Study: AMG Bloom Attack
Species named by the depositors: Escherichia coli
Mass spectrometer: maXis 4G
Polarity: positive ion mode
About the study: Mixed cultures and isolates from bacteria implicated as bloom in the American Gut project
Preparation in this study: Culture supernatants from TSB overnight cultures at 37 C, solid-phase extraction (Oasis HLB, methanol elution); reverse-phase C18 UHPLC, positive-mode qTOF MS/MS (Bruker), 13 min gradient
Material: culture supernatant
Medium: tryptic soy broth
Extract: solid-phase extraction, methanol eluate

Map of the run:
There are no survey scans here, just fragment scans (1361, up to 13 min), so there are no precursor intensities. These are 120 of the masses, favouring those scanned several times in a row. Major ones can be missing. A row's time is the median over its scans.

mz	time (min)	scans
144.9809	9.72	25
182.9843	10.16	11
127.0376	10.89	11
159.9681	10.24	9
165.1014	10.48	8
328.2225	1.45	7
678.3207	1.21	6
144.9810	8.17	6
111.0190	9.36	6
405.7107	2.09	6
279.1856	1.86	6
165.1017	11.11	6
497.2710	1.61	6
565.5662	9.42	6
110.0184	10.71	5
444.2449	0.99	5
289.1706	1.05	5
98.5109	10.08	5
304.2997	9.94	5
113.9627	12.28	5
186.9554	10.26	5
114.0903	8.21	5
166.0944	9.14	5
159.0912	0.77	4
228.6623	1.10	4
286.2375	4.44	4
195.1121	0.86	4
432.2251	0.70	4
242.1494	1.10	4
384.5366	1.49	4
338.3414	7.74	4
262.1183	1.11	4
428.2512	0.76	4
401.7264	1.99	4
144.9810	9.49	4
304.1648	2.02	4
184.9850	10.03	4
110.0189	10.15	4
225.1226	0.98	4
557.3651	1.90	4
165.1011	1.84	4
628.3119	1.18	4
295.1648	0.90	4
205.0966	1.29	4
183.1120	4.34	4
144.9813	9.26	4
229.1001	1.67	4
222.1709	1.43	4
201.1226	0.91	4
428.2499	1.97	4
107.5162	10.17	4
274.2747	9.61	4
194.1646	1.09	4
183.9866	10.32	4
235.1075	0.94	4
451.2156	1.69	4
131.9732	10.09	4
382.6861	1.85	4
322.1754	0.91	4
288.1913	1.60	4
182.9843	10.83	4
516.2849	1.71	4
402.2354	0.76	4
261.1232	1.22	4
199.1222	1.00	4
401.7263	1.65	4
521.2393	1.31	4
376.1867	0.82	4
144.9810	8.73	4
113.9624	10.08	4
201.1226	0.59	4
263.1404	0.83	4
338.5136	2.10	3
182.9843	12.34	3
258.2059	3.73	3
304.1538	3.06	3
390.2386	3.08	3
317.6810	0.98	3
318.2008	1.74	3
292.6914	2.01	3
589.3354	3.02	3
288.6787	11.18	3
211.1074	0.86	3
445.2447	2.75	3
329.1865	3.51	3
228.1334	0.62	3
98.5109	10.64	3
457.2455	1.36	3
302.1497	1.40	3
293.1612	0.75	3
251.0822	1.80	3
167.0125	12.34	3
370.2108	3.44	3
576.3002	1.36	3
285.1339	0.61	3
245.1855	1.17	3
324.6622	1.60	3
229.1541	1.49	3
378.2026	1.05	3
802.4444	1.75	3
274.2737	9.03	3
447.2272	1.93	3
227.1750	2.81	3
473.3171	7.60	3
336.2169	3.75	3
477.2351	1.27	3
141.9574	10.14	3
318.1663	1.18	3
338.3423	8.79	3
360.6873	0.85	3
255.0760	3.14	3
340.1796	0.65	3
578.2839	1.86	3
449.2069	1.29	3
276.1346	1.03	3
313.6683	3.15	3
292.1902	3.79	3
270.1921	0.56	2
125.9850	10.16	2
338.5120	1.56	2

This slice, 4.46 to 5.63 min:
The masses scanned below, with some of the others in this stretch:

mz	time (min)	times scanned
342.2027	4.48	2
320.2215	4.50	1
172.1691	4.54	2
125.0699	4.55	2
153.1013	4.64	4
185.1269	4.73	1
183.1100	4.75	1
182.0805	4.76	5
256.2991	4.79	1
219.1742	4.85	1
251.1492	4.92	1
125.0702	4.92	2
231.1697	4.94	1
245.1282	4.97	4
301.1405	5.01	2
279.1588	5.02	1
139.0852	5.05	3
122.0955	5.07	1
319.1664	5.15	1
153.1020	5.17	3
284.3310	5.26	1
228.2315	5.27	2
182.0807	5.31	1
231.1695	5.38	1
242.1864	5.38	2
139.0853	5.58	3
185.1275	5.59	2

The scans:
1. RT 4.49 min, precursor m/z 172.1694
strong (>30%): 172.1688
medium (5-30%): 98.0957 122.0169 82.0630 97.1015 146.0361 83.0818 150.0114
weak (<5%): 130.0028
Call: C10H22NO+; most likely C10H21NO as [M+H]+. No structure assigned.

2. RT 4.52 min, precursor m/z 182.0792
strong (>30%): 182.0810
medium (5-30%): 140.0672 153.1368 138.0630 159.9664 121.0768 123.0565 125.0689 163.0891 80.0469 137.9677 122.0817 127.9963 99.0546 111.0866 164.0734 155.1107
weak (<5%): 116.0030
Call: Best ion formula, uncertain: C9H12NO3+. A better scan would help confirm this.

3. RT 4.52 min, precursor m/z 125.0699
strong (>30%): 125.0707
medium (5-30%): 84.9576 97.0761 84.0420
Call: Best ion formula, uncertain: C6H9N2O+.

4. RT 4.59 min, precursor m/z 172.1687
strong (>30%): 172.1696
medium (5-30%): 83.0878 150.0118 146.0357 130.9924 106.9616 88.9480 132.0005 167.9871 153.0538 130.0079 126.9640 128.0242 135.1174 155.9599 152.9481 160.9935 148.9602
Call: Best ion formula, uncertain: C10H22NO+. A better scan would help confirm this.

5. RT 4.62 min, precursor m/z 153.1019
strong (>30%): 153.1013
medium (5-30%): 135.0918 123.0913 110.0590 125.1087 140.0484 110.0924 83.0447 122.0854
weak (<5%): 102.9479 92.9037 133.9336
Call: C8H13N2O+; most likely C8H12N2O as [M+H]+. No structure assigned. A better scan would help confirm this. (p = 0.84).
Annotated peaks:
110.0590 C6H8NO+ loss of C2H5N
123.0913 C7H11N2+ loss of CH2O
135.0918 C8H11N2+ loss of H2O
153.1013 C8H13N2O+ precursor
Chance of each structure for C8H12N2O [M+H]+:
CCc1cnc(CCO)cn1 (in silico) 4%
CCc1cncc(CCO)n1 (in silico) 3%
Cc1cnc(CCO)c(C)n1 (in silico) 3%
not listed 90%

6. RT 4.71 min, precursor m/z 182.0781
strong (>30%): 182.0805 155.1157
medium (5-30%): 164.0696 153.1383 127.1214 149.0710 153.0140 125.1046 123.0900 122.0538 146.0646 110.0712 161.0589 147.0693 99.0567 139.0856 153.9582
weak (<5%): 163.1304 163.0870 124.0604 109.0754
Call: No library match. No confident formula.

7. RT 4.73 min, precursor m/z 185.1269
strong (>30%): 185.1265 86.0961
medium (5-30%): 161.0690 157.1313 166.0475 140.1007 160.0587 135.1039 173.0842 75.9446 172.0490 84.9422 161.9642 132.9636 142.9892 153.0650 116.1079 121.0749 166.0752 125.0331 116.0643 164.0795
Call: Best ion formula, uncertain: C9H17N2O2+. A better scan would help confirm this. Much of the strong signal is not assigned to this ion.

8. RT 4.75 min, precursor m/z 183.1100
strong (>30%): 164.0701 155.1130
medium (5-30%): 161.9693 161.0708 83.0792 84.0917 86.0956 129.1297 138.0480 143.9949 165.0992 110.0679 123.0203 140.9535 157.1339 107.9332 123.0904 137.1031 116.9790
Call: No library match. No confident formula. Mass differences fit H2O to 165.0992, CO to 155.1130, CH2O2 to 137.1031. By mass alone: 86.0956 C5H12N+. Possible markers: 86.0956 (leucine or isoleucine immonium).

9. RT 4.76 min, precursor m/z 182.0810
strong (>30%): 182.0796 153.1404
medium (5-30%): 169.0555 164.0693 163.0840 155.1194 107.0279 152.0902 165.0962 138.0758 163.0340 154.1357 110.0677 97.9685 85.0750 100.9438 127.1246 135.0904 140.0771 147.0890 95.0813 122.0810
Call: Best ion formula, uncertain: C9H12NO3+. A better scan would help confirm this.

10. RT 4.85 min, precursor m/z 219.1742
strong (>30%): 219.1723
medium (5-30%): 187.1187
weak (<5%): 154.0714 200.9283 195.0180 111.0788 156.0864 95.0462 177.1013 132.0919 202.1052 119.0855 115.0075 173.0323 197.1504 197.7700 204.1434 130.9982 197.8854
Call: Composition C15H23O+; not identified further. A better scan would help confirm this.

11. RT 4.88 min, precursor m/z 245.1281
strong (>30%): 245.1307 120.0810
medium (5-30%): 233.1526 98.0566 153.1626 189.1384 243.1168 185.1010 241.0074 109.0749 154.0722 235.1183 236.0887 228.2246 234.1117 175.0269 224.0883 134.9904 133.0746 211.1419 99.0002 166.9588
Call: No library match. Ranked ion formulas (unconfirmed): C14H17N2O2+, score 0.34. By mass alone: 153.1626 C11H21+.

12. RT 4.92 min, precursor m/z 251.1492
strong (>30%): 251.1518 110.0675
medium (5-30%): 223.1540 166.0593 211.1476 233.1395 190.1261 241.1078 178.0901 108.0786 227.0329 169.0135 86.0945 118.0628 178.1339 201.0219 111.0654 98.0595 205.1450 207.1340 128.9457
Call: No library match. No confident formula. Mass differences fit CO to 223.1540. By mass alone: 86.0945 C5H12N+. Possible markers: 86.0945 (leucine or isoleucine immonium).

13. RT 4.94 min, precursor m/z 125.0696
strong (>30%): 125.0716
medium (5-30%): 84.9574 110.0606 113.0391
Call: Best ion formula, uncertain: C6H9N2O+. May be an in-source fragment.

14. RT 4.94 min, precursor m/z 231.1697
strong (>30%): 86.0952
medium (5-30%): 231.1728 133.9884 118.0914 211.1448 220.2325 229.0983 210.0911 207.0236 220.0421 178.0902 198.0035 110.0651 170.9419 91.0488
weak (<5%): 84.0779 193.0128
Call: C11H23N2O3+; most likely C11H22N2O3 as [M+H]+. No structure assigned. (p = 0.91). Likely class: Carboxylic acids and derivatives. A better scan would help confirm this.
Annotated peaks:
86.0952 C5H12N+
91.0488 C2H7N2O2+

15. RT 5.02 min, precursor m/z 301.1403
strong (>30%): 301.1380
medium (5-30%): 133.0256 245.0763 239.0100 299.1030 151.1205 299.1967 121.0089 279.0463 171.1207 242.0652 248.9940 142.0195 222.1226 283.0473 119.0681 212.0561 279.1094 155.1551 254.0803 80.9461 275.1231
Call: Best ion formula, uncertain: C16H22NaO4+. A better scan would help confirm this.

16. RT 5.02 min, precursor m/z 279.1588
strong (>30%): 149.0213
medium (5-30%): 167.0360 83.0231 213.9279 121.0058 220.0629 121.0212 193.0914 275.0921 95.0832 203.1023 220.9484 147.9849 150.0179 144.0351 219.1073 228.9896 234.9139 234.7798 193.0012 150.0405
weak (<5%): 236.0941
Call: Best ion formula, uncertain: C16H23O4+. Much of the strong signal is not assigned to this ion.

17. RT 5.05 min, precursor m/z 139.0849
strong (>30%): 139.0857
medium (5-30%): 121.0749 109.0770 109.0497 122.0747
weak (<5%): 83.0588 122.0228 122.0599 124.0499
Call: C7H11N2O+; most likely C7H10N2O as [M+H]+. No structure assigned. (p = 0.89).
Annotated peaks:
83.0588 C4H7N2+ loss of C3H4O
109.0770 C6H9N2+ loss of CH2O
121.0749 C7H9N2+ loss of H2O
122.0599 C7H8NO+ loss of NH3
139.0857 C7H11N2O+ precursor
Chance of each structure for C7H10N2O [M+H]+:
2-(3-methylpyrazin-2-yl)ethanol, Cc1nccnc1CCO 22%
2-(6-methylpyrazin-2-yl)ethanol, Cc1cncc(CCO)n1 21%
2-(5-methylpyrazin-2-yl)ethanol, Cc1cnc(CCO)cn1 5%
3-(2-methyl-1H-imidazol-5-yl)prop-2-en-1-ol, Cc1ncc(C=CCO)[nH]1 3%
not listed 49%

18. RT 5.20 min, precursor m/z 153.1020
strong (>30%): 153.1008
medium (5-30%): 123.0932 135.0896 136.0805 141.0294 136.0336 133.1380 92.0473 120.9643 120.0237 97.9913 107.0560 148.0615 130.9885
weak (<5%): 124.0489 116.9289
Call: Composition C8H13N2O+; not identified further. A better scan would help confirm this.

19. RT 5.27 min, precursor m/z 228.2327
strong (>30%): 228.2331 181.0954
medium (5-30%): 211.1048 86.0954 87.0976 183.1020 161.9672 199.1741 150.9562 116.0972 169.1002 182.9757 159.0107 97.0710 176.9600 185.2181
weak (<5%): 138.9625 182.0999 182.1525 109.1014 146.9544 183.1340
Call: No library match. No confident formula. By mass alone: 86.0954 C5H12N+. Possible markers: 86.0954 (leucine or isoleucine immonium).

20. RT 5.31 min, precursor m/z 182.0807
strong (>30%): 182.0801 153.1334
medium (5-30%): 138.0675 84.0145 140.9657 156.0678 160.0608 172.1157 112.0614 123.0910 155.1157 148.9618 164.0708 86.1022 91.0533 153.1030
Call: Best ion formula, uncertain: C9H12NO3+. A better scan would help confirm this.

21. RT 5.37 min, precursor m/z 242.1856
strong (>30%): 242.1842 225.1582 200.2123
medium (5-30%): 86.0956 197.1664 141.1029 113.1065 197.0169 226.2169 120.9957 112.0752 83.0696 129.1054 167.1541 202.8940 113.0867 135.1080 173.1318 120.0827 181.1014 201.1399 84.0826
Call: Best ion formula, uncertain: C12H24N3O2+. A better scan would help confirm this.

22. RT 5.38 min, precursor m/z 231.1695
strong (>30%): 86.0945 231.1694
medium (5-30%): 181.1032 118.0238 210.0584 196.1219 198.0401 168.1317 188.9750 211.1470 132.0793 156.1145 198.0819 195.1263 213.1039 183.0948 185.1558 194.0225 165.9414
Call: Likely ValylIsoleucine, CCC(C)C(NC(=O)C(N)C(C)C)C(=O)O or a close isomer (C11H22N2O3, [M+H]+). A better scan would help confirm this. (p = 0.72).
Annotated peaks:
86.0945 C5H12N+
132.0793 C9H10N+
231.1694 C11H23N2O3+ precursor

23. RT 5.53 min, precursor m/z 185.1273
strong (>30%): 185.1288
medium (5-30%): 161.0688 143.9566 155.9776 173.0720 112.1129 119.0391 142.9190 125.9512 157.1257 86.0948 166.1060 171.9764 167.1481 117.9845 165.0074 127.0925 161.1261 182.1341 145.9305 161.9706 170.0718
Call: Best ion formula, uncertain: C9H17N2O2+. A better scan would help confirm this. Much of the strong signal is not assigned to this ion.

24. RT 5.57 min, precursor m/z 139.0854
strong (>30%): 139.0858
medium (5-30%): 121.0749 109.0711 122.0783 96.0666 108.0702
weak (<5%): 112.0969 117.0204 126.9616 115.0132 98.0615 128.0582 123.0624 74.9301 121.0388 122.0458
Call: Composition C7H11N2O+; not identified further. A better scan would help confirm this.

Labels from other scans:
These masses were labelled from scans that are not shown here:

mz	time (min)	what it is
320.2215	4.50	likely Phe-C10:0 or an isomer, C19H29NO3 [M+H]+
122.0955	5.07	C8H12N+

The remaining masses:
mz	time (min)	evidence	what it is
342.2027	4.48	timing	probably [M+Na]+ of the molecule that gives 320.2215 (likely Phe-C10:0 or an isomer)
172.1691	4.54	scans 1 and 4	probably C10H21NO [M+H]+
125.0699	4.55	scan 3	tentatively C6H9N2O+
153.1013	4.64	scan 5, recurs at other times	probably C8H12N2O [M+H]+ (perhaps background, or a peak's tail)
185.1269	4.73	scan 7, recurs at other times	tentatively C9H17N2O2+ (the spectrum may be mixed) (perhaps background, or a peak's tail)
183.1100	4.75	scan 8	unassigned
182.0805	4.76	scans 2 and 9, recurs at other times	tentatively C9H12NO3+ (perhaps background, or a peak's tail)
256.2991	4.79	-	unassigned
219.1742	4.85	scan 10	probably C15H23O+
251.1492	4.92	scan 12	unassigned
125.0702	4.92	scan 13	tentatively C6H9N2O+
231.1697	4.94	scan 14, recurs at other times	probably C11H22N2O3 [M+H]+ (perhaps background, or a peak's tail)
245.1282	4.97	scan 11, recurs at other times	unassigned (perhaps background, or a peak's tail)
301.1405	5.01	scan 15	tentatively C16H22NaO4+
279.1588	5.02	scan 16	tentatively C16H23O4+ (the spectrum may be mixed)
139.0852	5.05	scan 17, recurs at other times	probably C7H10N2O [M+H]+ (perhaps background, or a peak's tail)
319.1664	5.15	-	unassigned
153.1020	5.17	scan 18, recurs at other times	probably C8H13N2O+ (perhaps background, or a peak's tail)
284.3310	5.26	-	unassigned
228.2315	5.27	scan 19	unassigned
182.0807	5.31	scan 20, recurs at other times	tentatively C9H12NO3+ (perhaps background, or a peak's tail)
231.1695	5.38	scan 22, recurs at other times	likely ValylIsoleucine or an isomer, C11H22N2O3 [M+H]+ (perhaps background, or a peak's tail)
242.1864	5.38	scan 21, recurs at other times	tentatively C12H24N3O2+ (perhaps background, or a peak's tail)
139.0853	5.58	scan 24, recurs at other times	probably C7H11N2O+ (perhaps background, or a peak's tail)
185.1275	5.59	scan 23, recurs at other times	tentatively C9H17N2O2+ (the spectrum may be mixed) (perhaps background, or a peak's tail)

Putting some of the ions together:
- At 4.50 min, 2 masses probably come from one molecule, likely Phe-C10:0 or an isomer (C19H29NO3): 320.2215 [M+H]+ and 342.2027 [M+Na]+.